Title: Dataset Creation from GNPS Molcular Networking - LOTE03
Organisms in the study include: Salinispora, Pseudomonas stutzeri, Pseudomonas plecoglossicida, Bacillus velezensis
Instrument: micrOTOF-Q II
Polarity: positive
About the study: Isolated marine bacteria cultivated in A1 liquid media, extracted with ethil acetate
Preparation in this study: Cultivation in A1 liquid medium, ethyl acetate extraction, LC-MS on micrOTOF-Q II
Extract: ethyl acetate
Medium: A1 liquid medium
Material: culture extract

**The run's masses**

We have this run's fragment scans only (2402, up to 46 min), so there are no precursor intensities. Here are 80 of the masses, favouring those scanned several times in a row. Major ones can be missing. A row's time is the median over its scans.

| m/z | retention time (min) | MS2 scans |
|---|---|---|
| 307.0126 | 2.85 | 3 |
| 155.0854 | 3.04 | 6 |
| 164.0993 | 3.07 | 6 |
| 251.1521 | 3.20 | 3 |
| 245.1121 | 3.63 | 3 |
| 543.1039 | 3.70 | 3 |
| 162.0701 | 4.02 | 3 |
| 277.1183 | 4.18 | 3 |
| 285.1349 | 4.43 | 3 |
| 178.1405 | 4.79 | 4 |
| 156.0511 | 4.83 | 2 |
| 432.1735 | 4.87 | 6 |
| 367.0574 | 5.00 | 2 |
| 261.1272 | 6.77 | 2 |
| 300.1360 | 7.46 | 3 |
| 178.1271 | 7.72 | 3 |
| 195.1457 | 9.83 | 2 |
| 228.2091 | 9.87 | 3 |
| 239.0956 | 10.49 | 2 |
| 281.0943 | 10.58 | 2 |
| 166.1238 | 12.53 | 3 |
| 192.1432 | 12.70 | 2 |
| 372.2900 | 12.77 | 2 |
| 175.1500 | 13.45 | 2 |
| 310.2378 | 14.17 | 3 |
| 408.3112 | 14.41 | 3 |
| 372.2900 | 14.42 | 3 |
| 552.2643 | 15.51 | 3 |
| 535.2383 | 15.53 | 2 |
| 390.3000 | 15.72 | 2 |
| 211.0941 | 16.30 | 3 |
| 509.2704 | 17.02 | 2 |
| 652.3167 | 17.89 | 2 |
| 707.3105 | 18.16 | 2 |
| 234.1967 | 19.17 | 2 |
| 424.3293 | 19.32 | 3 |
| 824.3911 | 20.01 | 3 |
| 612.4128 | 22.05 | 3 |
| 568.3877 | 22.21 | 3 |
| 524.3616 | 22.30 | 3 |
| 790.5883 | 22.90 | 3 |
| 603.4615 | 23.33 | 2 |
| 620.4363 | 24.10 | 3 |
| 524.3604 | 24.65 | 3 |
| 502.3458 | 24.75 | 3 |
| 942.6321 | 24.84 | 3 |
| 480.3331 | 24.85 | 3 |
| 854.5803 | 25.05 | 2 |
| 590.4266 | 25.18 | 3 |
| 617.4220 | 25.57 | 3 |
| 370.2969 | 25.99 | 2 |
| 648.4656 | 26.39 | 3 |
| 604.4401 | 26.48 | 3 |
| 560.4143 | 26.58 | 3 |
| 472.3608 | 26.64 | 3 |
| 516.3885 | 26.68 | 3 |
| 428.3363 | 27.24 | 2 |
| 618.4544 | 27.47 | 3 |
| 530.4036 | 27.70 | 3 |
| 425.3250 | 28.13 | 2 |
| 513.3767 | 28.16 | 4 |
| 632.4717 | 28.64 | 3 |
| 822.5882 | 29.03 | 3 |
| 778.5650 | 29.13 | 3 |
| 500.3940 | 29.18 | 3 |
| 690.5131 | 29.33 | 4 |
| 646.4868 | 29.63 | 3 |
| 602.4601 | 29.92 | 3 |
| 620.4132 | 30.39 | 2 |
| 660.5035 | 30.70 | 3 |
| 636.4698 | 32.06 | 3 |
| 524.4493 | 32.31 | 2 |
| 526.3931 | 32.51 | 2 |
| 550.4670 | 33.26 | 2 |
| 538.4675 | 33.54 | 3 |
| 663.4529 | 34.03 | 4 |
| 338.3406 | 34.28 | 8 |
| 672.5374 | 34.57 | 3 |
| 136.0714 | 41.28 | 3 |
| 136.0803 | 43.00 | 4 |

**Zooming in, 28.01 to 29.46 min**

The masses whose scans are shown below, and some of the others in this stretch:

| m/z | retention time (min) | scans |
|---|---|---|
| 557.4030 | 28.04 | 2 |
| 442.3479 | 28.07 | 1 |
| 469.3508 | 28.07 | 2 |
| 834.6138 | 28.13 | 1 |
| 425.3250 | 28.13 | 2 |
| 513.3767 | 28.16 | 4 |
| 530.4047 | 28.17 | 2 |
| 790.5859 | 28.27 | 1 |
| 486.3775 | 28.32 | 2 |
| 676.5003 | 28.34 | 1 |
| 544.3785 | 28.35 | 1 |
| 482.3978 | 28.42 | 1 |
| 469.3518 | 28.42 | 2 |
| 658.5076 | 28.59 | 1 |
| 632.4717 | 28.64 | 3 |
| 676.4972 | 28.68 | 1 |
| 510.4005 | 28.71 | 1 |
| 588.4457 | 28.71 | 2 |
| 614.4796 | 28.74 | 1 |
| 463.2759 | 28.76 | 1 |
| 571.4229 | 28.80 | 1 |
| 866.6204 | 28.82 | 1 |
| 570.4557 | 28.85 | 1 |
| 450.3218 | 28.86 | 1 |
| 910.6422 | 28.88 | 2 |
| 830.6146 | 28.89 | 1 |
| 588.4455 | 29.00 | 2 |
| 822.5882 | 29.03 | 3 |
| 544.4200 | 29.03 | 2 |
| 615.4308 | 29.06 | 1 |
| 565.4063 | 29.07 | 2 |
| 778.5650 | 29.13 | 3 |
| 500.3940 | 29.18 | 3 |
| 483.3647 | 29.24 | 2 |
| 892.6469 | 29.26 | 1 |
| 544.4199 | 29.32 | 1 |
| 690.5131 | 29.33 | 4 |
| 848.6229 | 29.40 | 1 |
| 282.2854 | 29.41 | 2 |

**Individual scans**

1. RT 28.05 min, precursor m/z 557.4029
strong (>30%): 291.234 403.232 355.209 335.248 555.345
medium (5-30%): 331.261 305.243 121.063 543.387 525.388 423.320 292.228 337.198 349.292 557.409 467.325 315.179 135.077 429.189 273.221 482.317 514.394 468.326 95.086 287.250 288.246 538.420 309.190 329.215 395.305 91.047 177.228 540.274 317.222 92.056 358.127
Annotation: Losses from the precursor: HNCO to 514.394. Fragments with one fitting formula: 95.086 C7H11+.

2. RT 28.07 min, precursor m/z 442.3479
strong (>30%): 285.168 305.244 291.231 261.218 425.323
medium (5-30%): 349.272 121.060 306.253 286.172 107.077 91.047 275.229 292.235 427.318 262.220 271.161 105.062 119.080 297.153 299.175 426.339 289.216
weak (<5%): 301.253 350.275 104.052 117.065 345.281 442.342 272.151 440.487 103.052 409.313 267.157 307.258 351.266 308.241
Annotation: Losses from the precursor: NH3 to 425.323. Fragments with one fitting formula: 119.080 C4H11N2O2+.

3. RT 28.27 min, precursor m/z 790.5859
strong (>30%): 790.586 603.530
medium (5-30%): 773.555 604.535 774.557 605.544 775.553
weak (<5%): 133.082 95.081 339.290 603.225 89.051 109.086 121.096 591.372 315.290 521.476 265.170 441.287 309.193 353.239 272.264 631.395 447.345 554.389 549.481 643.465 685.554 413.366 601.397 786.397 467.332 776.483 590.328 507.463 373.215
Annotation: Losses from the precursor: NH3 to 773.555. Fragments with one fitting formula: 121.096 C4H13N2O2+.

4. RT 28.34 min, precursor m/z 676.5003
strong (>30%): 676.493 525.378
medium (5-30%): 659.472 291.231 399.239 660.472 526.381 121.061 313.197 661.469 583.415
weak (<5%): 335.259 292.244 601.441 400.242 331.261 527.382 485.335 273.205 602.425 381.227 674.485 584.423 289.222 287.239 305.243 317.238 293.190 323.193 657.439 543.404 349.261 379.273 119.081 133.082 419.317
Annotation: Best ion formula, uncertain: C36H70NO10+. Estimated probability 0.73.
Fragment ions:
  676.493: C36H70NO10+ (precursor)
  660.472: C35H66NO10+ (loss of CH4)
  659.472: C36H67O10+ (loss of NH3)
  602.425: C32H60NO9+ (loss of C4H10O)
  583.415: C33H59O8+
  543.404: C34H55O5+
  485.335: C23H49O10+
  379.273: C19H39O7+
  335.259: C21H35O3+
  331.261: C22H35O2+
  313.197: C24H25+
  293.190: C21H25O+
  291.231: C19H31O2+
  287.239: C20H31O+
  273.205: C15H29O4+

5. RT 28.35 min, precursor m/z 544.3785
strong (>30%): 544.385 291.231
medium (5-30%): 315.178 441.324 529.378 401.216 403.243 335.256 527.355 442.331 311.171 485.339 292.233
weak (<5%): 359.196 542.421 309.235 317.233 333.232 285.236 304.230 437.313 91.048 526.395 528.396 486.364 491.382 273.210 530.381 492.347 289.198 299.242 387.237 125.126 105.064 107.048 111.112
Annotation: Tentative formulas, best first: C31H50N3O5+ 0.47.

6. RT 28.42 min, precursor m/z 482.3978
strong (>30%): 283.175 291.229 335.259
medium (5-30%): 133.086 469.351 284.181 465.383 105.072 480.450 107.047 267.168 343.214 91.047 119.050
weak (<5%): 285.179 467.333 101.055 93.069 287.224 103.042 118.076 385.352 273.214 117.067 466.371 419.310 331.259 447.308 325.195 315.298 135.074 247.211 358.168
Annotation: Tentative formulas, best first: C27H52N3O4+ 0.11.

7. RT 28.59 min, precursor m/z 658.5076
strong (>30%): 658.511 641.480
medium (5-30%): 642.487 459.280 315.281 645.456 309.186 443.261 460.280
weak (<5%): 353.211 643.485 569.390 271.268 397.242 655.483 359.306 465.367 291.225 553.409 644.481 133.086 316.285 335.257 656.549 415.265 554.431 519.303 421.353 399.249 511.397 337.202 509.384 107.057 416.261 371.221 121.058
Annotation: Ion formula C33H72NO11+; adduct and structure open. Estimated probability 0.91. Class: Organooxygen compounds. A better scan would help confirm this.
Fragment ions:
  658.511: C33H72NO11+ (precursor)
  642.487: C32H68NO11+ (loss of CH4)
  641.480: C33H69O11+ (loss of NH3)
  460.280: C19H42NO11+
  459.280: C20H43O11+
  309.186: C21H25O2+
  133.086: C6H13O3+

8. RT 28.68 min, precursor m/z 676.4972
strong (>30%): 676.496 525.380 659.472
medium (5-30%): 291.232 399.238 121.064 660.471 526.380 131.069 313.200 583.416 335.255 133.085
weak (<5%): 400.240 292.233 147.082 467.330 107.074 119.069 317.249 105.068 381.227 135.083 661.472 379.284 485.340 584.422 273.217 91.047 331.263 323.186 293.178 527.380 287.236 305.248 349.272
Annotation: Best ion formula, uncertain: C36H70NO10+. Estimated probability 0.73.
Fragment ions:
  676.496: C36H70NO10+ (precursor)
  660.471: C35H66NO10+ (loss of CH4)
  659.472: C36H67O10+ (loss of NH3)
  583.416: C33H59O8+
  527.380: C26H55O10+
  349.272: C22H37O3+
  335.255: C21H35O3+
  331.263: C22H35O2+
  323.186: C18H27O5+
  317.249: C21H33O2+
  313.200: C17H29O5+
  305.248: C20H33O2+
  291.232: C19H31O2+
  287.236: C20H31O+
  147.082: C10H11O+
  131.069: C6H11O3+
  121.064: C8H9O+
  119.069: C5H11O3+

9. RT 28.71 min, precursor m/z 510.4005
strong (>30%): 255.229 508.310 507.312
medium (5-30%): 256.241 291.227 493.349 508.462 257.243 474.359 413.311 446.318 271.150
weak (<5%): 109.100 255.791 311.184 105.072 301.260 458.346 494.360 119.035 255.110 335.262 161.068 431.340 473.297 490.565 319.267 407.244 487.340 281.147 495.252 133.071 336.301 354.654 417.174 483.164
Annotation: Ion formula C26H56NO8+; adduct and structure open. A better scan would help confirm this.

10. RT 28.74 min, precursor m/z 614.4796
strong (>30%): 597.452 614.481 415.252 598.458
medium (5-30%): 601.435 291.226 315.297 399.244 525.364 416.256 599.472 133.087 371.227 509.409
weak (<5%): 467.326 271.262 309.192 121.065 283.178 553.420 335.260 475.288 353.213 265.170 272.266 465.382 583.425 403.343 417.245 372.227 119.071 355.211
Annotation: Best ion formula, uncertain: C31H68NO10+. A better scan would help confirm this. Estimated probability 0.64.
Fragment ions:
  614.481: C31H68NO10+ (precursor)
  597.452: C31H65O10+ (loss of NH3)
  509.409: C27H57O8+
  415.252: C18H39O10+
  371.227: C16H35O9+
  335.260: C21H35O3+
  309.192: C14H29O7+
  271.262: C17H35O2+
  133.087: C6H13O3+
  121.065: C8H9O+

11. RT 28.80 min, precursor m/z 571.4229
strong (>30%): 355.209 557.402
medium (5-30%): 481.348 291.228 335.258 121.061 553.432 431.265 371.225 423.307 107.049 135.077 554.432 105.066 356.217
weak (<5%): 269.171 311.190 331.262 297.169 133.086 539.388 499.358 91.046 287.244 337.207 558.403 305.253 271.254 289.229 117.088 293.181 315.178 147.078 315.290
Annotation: Best ion formula, uncertain: C32H59O8+. This ion alone may not settle the call. Estimated probability 0.74.
Fragment ions:
  557.402: C31H57O8+ (loss of CH2)
  481.348: C28H49O6+ (loss of C4H10O2)
  431.265: C22H39O8+
  423.307: C25H43O5+
  355.209: C19H31O6+
  335.258: C21H35O3+
  107.049: C7H7O+

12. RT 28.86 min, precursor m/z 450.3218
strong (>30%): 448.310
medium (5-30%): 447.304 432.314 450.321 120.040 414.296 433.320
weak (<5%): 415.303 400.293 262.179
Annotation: Best ion formula, uncertain: C26H44NO5+. A better scan would help confirm this.

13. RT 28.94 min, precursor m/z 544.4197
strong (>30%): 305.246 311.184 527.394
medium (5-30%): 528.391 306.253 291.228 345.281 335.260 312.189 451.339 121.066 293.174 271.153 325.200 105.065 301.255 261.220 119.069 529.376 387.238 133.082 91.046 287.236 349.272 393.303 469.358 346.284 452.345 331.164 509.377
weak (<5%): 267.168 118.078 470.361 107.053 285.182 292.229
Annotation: Best ion formula, uncertain: C30H58NO7+. Some main peaks are unassigned, so the spectrum may be mixed.

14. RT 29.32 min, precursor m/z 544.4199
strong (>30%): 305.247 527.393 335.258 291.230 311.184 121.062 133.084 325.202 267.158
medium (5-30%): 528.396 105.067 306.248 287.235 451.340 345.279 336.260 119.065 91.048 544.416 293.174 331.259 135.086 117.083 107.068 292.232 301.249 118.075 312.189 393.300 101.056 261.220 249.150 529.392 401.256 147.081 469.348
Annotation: Likely formula C30H54O7 ([M+NH4]+, ion C30H58NO7+). Some main peaks are unassigned, so the spectrum may be mixed.

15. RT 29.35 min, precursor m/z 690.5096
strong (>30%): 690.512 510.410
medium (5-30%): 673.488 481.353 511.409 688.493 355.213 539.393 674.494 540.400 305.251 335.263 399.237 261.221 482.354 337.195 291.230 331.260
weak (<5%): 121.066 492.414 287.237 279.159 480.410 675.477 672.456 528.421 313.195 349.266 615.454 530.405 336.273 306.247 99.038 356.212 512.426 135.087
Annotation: Tentative formulas, best first: C37H73NO8P+ 0.40.

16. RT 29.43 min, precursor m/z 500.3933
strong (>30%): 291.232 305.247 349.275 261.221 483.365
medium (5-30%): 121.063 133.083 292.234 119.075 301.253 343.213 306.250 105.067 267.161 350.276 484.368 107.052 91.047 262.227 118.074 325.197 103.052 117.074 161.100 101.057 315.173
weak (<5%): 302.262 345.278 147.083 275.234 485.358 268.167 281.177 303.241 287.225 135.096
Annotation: Best ion formula, uncertain: C28H54NO6+. Some main peaks are unassigned, so the spectrum may be mixed.

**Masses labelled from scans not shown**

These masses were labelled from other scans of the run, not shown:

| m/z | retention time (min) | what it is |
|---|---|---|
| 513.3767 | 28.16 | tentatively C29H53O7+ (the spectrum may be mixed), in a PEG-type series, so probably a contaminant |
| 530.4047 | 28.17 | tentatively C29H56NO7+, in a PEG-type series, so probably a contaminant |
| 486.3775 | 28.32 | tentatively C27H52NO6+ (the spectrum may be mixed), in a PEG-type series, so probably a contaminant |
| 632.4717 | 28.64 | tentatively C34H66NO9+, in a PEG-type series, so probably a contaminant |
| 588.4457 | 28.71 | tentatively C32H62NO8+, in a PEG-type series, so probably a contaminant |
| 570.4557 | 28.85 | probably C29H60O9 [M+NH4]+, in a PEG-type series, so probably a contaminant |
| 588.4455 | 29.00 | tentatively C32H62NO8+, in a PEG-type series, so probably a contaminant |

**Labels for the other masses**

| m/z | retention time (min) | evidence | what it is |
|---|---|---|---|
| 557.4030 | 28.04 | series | likely a PEG-type polymer or detergent, in a series with steps of C2H4O |
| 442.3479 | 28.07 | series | likely a PEG-type polymer or detergent, in a series with steps of C2H4O |
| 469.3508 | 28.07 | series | likely a PEG-type polymer or detergent, in a series with steps of C2H4O |
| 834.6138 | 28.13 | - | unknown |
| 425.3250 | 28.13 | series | likely a PEG-type polymer or detergent, in a series with steps of C2H4O |
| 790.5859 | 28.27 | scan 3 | unknown |
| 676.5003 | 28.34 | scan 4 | tentatively C36H70NO10+, in a PEG-type series, so probably a contaminant |
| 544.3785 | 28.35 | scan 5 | unknown |
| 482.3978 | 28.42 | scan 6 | unknown |
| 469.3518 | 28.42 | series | likely a PEG-type polymer or detergent, in a series with steps of C2H4O |
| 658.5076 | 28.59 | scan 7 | probably C33H72NO11+ |
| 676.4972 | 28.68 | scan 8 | tentatively C36H70NO10+ |
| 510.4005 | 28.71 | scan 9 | probably C26H56NO8+ |
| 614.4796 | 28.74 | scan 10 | tentatively C31H68NO10+, in a PEG-type series, so probably a contaminant |
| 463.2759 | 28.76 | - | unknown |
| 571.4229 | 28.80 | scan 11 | tentatively C32H59O8+ |
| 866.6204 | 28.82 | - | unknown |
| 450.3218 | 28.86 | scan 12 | tentatively C26H44NO5+ |
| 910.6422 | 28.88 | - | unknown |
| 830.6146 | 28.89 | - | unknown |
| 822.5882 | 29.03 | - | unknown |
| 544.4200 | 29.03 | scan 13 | tentatively C30H58NO7+ (the spectrum may be mixed), in a PEG-type series, so probably a contaminant |
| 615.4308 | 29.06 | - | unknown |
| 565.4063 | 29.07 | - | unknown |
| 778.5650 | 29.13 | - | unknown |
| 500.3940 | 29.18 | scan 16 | tentatively C28H54NO6+ (the spectrum may be mixed), in a PEG-type series, so probably a contaminant |
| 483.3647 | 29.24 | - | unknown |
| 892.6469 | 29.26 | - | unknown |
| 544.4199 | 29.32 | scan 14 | probably C30H54O7 [M+NH4]+ (the spectrum may be mixed), in a PEG-type series, so probably a contaminant |
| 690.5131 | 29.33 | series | likely a PEG-type polymer or detergent, in a series with steps of C2H4O |
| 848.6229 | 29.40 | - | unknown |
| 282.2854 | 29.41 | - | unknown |